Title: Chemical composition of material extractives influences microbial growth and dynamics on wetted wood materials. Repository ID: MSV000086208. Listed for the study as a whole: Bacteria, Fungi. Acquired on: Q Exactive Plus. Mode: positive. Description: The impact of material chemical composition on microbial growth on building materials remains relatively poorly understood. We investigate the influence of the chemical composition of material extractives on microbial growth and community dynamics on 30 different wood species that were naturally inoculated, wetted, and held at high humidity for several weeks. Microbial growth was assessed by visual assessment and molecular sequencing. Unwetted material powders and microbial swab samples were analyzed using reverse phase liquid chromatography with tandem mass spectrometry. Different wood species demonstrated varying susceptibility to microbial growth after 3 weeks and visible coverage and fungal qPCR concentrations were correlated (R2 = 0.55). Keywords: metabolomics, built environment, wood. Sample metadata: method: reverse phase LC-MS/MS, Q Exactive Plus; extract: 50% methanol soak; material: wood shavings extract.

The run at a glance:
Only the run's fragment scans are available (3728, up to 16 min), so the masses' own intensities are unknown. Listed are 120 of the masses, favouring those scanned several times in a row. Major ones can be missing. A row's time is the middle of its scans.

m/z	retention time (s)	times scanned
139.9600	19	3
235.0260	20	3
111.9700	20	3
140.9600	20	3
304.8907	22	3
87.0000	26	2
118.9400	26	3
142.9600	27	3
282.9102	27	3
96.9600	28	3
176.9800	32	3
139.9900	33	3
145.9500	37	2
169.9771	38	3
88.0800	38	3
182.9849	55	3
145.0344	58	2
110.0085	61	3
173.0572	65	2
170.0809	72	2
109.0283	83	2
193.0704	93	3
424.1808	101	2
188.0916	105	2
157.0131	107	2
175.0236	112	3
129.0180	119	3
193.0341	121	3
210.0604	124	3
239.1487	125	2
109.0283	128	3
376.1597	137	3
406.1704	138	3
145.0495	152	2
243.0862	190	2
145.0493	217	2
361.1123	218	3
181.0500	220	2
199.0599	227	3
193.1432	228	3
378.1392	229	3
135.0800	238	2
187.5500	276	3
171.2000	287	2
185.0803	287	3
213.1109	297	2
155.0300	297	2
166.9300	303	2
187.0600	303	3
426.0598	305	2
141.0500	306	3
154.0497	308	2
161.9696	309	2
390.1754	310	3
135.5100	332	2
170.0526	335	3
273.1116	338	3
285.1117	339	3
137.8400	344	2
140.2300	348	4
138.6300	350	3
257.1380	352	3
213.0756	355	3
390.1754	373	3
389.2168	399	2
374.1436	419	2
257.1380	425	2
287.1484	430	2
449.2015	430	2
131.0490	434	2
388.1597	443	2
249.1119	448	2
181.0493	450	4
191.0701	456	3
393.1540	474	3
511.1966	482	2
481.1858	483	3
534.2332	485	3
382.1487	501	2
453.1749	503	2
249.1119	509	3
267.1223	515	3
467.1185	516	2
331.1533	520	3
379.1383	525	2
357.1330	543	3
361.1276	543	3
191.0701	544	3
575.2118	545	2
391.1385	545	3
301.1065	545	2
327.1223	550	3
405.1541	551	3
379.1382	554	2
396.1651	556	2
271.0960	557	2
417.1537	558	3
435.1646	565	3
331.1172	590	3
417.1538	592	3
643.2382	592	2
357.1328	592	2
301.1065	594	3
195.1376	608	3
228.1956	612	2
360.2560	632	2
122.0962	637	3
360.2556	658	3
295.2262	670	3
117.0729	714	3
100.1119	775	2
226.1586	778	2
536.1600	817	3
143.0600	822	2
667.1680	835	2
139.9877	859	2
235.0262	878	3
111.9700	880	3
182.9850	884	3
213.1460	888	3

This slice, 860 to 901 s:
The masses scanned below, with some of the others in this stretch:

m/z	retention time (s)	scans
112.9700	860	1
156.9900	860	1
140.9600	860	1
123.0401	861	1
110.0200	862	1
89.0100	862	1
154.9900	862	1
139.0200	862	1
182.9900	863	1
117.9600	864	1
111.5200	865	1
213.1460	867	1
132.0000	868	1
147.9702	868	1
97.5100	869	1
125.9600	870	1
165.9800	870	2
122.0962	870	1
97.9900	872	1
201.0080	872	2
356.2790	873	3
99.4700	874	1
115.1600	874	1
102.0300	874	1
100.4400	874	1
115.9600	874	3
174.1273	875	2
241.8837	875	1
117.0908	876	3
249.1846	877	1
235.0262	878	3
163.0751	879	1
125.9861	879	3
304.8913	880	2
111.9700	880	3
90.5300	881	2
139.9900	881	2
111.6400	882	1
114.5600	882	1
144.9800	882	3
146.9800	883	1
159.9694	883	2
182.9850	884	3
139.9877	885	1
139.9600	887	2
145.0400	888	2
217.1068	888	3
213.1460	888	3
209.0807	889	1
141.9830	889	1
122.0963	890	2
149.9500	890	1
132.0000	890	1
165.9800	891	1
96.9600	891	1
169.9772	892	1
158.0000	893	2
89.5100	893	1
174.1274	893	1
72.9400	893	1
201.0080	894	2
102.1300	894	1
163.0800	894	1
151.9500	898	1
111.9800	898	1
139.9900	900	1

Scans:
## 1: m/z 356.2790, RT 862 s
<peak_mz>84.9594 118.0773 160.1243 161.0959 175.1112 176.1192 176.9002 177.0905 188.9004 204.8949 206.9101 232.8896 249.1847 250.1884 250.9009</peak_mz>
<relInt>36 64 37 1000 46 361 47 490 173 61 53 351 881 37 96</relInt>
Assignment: [M+NH4]+ of C20H34O4; best candidate, uncertain: 1,4-bis(2-tert-butylperoxypropan-2-yl)benzene, CC(C)(C)OOC(C)(C)c1ccc(C(C)(C)OOC(C)(C)C)cc1.
Peak formulas, by exact mass:
m/z 177.0905 C11H13O2+
m/z 176.1192 C12H16O+•
m/z 175.1112 C12H15O+
m/z 161.0959 C11H13O+
Structure candidates for C20H34O4 [M+NH4]+, most likely first:
1,4-bis(2-tert-butylperoxypropan-2-yl)benzene, CC(C)(C)OOC(C)(C)c1ccc(C(C)(C)OOC(C)(C)C)cc1: 0.54
not listed: 0.46

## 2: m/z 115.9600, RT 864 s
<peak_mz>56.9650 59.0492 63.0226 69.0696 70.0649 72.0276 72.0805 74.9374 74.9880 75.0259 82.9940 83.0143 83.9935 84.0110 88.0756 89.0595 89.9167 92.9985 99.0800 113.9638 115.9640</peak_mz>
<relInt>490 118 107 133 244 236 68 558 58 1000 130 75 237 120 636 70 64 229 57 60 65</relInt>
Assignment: Unknown.

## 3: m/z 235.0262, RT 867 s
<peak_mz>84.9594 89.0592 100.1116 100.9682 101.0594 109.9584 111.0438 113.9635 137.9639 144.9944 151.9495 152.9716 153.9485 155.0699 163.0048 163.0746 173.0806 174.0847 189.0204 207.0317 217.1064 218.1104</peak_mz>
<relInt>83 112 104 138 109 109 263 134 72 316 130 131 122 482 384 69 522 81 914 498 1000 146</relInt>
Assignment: Probably not a sample metabolite as such: iron adduct ion, FeC7H15O5+. A better scan would help confirm this.

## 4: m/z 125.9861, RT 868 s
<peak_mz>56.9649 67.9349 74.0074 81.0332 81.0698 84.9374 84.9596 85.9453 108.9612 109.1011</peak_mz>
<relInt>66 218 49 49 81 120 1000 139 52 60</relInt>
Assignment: Likely inorganic or metal-containing ion. A better scan would help confirm this.

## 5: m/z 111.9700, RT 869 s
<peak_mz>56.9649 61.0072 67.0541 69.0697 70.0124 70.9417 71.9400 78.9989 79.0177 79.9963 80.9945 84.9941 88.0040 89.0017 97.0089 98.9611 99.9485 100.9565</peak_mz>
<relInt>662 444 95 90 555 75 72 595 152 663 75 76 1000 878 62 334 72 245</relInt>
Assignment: No annotation.

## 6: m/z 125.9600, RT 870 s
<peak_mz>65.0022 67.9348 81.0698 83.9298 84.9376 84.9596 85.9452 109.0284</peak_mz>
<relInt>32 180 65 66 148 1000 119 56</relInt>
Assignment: Likely inorganic or metal-containing ion.

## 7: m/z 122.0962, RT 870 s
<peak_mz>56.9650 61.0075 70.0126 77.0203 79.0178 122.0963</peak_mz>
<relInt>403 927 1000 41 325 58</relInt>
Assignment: Ion formula probably C8H12N+. The call may need more than this one scan. Some main peaks are unassigned, so the spectrum may be mixed.

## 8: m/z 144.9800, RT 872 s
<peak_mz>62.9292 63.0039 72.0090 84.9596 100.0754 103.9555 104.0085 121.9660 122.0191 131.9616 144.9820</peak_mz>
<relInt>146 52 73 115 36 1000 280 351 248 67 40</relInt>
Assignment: Likely inorganic or metal-containing ion.

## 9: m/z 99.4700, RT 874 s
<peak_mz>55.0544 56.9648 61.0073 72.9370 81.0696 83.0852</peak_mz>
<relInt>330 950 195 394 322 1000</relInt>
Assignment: Unknown.

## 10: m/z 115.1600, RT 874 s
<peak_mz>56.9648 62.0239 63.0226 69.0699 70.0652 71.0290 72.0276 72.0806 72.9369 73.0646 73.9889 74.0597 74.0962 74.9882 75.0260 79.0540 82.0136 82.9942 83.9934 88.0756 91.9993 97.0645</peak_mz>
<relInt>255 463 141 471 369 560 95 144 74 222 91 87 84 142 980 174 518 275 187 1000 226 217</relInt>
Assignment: No confident match or formula.

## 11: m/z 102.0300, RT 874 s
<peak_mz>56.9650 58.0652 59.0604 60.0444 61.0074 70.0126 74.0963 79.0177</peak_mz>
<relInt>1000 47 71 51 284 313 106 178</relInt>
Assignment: No annotation.

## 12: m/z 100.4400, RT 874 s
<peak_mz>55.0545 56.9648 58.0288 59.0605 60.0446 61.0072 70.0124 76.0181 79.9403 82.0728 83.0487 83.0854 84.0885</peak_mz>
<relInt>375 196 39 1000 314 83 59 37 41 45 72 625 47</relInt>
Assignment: No confident match or formula.

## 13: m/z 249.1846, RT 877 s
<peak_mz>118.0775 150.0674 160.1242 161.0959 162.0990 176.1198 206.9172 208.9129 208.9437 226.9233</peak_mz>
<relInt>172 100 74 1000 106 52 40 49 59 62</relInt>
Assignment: Ion C16H25O2+, likely [M+H]+ of C16H24O2; structure open. Class: Organooxygen compounds.
Peak formulas, by exact mass:
m/z 161.0959 C11H13O+ (loss of C5H12O)
m/z 150.0674 C9H10O2+•
m/z 118.0775 C9H10+•

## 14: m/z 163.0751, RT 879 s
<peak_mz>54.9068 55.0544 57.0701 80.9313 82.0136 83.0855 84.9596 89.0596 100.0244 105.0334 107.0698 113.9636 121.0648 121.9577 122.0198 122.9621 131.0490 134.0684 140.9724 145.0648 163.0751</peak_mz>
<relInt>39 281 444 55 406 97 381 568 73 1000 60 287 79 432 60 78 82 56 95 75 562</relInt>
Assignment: Composition C10H11O2+; not identified further. A better scan would help confirm this.

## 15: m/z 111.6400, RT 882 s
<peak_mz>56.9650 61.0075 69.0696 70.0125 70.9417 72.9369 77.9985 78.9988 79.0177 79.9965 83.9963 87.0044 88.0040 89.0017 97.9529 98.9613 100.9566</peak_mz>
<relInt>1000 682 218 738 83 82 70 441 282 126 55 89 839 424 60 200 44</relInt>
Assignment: Unknown.

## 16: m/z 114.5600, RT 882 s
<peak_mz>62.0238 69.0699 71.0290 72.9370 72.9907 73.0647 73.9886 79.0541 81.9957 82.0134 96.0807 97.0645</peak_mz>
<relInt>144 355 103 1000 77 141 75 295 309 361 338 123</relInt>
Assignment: No confident match or formula.

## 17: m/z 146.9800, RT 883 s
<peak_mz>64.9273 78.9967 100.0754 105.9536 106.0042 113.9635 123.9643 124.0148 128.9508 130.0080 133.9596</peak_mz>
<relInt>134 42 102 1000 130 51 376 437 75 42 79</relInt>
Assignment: Likely inorganic or metal-containing ion. A better scan would help confirm this.

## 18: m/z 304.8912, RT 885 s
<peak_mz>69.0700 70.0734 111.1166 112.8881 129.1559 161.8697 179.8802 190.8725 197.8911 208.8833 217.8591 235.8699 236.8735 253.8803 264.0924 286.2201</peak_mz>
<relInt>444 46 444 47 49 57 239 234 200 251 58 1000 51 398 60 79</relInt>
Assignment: Likely inorganic or metal-containing ion.

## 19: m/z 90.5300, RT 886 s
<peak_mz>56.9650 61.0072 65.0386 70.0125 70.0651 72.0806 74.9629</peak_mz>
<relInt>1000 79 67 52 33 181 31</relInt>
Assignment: Unassigned.

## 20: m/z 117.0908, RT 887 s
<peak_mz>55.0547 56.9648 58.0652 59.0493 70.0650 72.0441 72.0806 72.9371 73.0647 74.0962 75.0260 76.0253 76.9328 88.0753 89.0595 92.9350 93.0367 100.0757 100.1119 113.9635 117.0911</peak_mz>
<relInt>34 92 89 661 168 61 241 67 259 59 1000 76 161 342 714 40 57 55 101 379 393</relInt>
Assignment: The ion at 59.0493 would be the monomer if this is a proton-bound dimer. Precursor loses C2H4 to 89.0595. By mass alone: 89.0595 C4H9O2+, 88.0753 C4H10NO+, 72.0806 C4H10N+, 72.0441 C3H6NO+, 70.0650 C4H8N+, 59.0493 C3H7O+, 58.0652 C3H8N+.

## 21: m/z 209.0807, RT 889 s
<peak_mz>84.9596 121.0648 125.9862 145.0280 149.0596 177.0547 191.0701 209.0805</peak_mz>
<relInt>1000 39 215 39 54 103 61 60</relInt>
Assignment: Composition C11H13O4+; not identified further. A better scan would help confirm this. Some main peaks are unassigned, so the spectrum may be mixed.

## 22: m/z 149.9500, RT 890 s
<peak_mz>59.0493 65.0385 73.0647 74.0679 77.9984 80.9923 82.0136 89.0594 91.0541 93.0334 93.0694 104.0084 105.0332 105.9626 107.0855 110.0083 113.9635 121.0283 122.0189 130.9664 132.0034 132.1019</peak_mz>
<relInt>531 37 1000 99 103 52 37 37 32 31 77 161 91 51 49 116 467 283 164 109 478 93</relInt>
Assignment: No annotation.

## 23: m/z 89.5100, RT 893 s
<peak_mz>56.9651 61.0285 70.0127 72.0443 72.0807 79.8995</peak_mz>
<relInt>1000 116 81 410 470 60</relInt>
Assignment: Not annotated.

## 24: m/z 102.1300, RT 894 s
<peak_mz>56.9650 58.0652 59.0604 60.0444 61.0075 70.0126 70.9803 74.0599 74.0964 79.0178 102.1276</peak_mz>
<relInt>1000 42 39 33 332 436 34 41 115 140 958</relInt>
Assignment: Ion C6H16N+, likely [M+H]+ of C6H15N; structure open. Some main peaks are unassigned, so the spectrum may be mixed.

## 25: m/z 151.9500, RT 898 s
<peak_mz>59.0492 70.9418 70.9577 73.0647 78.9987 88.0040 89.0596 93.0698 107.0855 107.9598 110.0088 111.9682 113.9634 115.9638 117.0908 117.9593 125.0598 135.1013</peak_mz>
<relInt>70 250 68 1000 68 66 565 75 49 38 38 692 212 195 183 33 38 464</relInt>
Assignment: Unknown.

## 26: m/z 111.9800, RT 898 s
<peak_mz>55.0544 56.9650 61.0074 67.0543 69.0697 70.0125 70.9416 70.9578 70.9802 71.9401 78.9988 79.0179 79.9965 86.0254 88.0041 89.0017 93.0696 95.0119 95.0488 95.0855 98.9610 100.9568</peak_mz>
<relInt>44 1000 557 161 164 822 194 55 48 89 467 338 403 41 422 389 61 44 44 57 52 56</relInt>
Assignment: Not annotated.

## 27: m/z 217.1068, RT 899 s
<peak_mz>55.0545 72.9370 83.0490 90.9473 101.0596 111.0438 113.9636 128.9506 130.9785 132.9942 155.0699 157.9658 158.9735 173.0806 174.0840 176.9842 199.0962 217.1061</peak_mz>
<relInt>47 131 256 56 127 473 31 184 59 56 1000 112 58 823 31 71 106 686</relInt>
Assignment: [M+H]+ of C10H16O5; best candidate, uncertain: Lactone G (AA-DEG), O=C1CCCCC(=O)OCCOCCO1.
Peak formulas, by exact mass:
m/z 217.1061 C10H17O5+ (precursor)
m/z 199.0962 C10H15O4+ (loss of H2O)
m/z 173.0806 C8H13O4+ (loss of C2H4O)
m/z 155.0699 C8H11O3+ (loss of C2H6O2)
m/z 111.0438 C6H7O2+
m/z 101.0596 C5H9O2+
m/z 83.0490 C5H7O+
m/z 55.0545 C4H7+
Structure candidates for C10H16O5 [M+H]+, most likely first:
Lactone G (AA-DEG), O=C1CCCCC(=O)OCCOCCO1: 0.60
not listed: 0.40

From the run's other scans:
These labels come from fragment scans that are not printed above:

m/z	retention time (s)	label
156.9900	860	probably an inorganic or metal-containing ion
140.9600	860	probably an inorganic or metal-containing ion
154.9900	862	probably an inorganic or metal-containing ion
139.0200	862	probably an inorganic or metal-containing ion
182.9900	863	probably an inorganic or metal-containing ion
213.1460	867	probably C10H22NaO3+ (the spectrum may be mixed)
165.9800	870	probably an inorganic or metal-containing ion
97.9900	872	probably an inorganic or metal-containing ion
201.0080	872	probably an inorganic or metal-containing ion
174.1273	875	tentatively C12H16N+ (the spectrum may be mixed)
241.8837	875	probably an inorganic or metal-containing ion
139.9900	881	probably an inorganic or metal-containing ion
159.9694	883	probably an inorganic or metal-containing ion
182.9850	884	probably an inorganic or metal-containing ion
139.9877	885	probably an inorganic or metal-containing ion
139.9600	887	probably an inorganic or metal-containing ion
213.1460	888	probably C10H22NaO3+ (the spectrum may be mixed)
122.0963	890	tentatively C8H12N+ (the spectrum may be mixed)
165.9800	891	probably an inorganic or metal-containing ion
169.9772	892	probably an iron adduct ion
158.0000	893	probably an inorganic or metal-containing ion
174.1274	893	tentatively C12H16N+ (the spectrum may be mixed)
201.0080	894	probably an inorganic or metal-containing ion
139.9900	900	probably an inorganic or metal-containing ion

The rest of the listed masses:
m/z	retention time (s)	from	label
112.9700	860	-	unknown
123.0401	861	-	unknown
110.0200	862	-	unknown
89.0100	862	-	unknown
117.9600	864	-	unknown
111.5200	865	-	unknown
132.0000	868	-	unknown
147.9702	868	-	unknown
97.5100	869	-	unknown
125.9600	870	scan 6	probably an inorganic or metal-containing ion
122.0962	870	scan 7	tentatively C8H12N+ (the spectrum may be mixed)
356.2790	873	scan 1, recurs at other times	tentatively 1,4-bis(2-tert-butylperoxypropan-2-yl)benzene, C20H34O4 [M+NH4]+, usually a lab contaminant (perhaps background, or a peak's tail)
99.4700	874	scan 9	unknown
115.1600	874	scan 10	unknown
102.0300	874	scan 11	unknown
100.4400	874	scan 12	unknown
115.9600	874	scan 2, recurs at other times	unknown (perhaps background, or a peak's tail)
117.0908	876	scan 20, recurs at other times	unknown (perhaps background, or a peak's tail)
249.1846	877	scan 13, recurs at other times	probably C16H24O2 [M+H]+ (perhaps background, or a peak's tail)
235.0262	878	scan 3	probably an iron adduct ion
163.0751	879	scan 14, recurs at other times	probably C10H11O2+ (perhaps background, or a peak's tail)
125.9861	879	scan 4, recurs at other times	probably an inorganic or metal-containing ion (perhaps background, or a peak's tail)
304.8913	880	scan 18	probably an inorganic or metal-containing ion
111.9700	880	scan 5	unknown
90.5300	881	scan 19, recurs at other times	unknown (perhaps background, or a peak's tail)
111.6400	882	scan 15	unknown
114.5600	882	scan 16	unknown
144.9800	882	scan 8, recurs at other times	probably an inorganic or metal-containing ion (perhaps background, or a peak's tail)
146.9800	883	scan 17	probably an inorganic or metal-containing ion
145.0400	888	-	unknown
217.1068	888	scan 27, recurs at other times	tentatively Lactone G (AA-DEG), C10H16O5 [M+H]+, usually a lab contaminant (perhaps background, or a peak's tail)
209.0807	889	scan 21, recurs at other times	probably C11H13O4+ (the spectrum may be mixed) (perhaps background, or a peak's tail)
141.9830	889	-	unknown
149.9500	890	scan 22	unknown
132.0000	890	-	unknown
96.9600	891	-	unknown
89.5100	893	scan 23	unknown
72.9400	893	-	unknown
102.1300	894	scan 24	probably C6H15N [M+H]+ (the spectrum may be mixed)
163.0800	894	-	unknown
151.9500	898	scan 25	unknown
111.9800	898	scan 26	unknown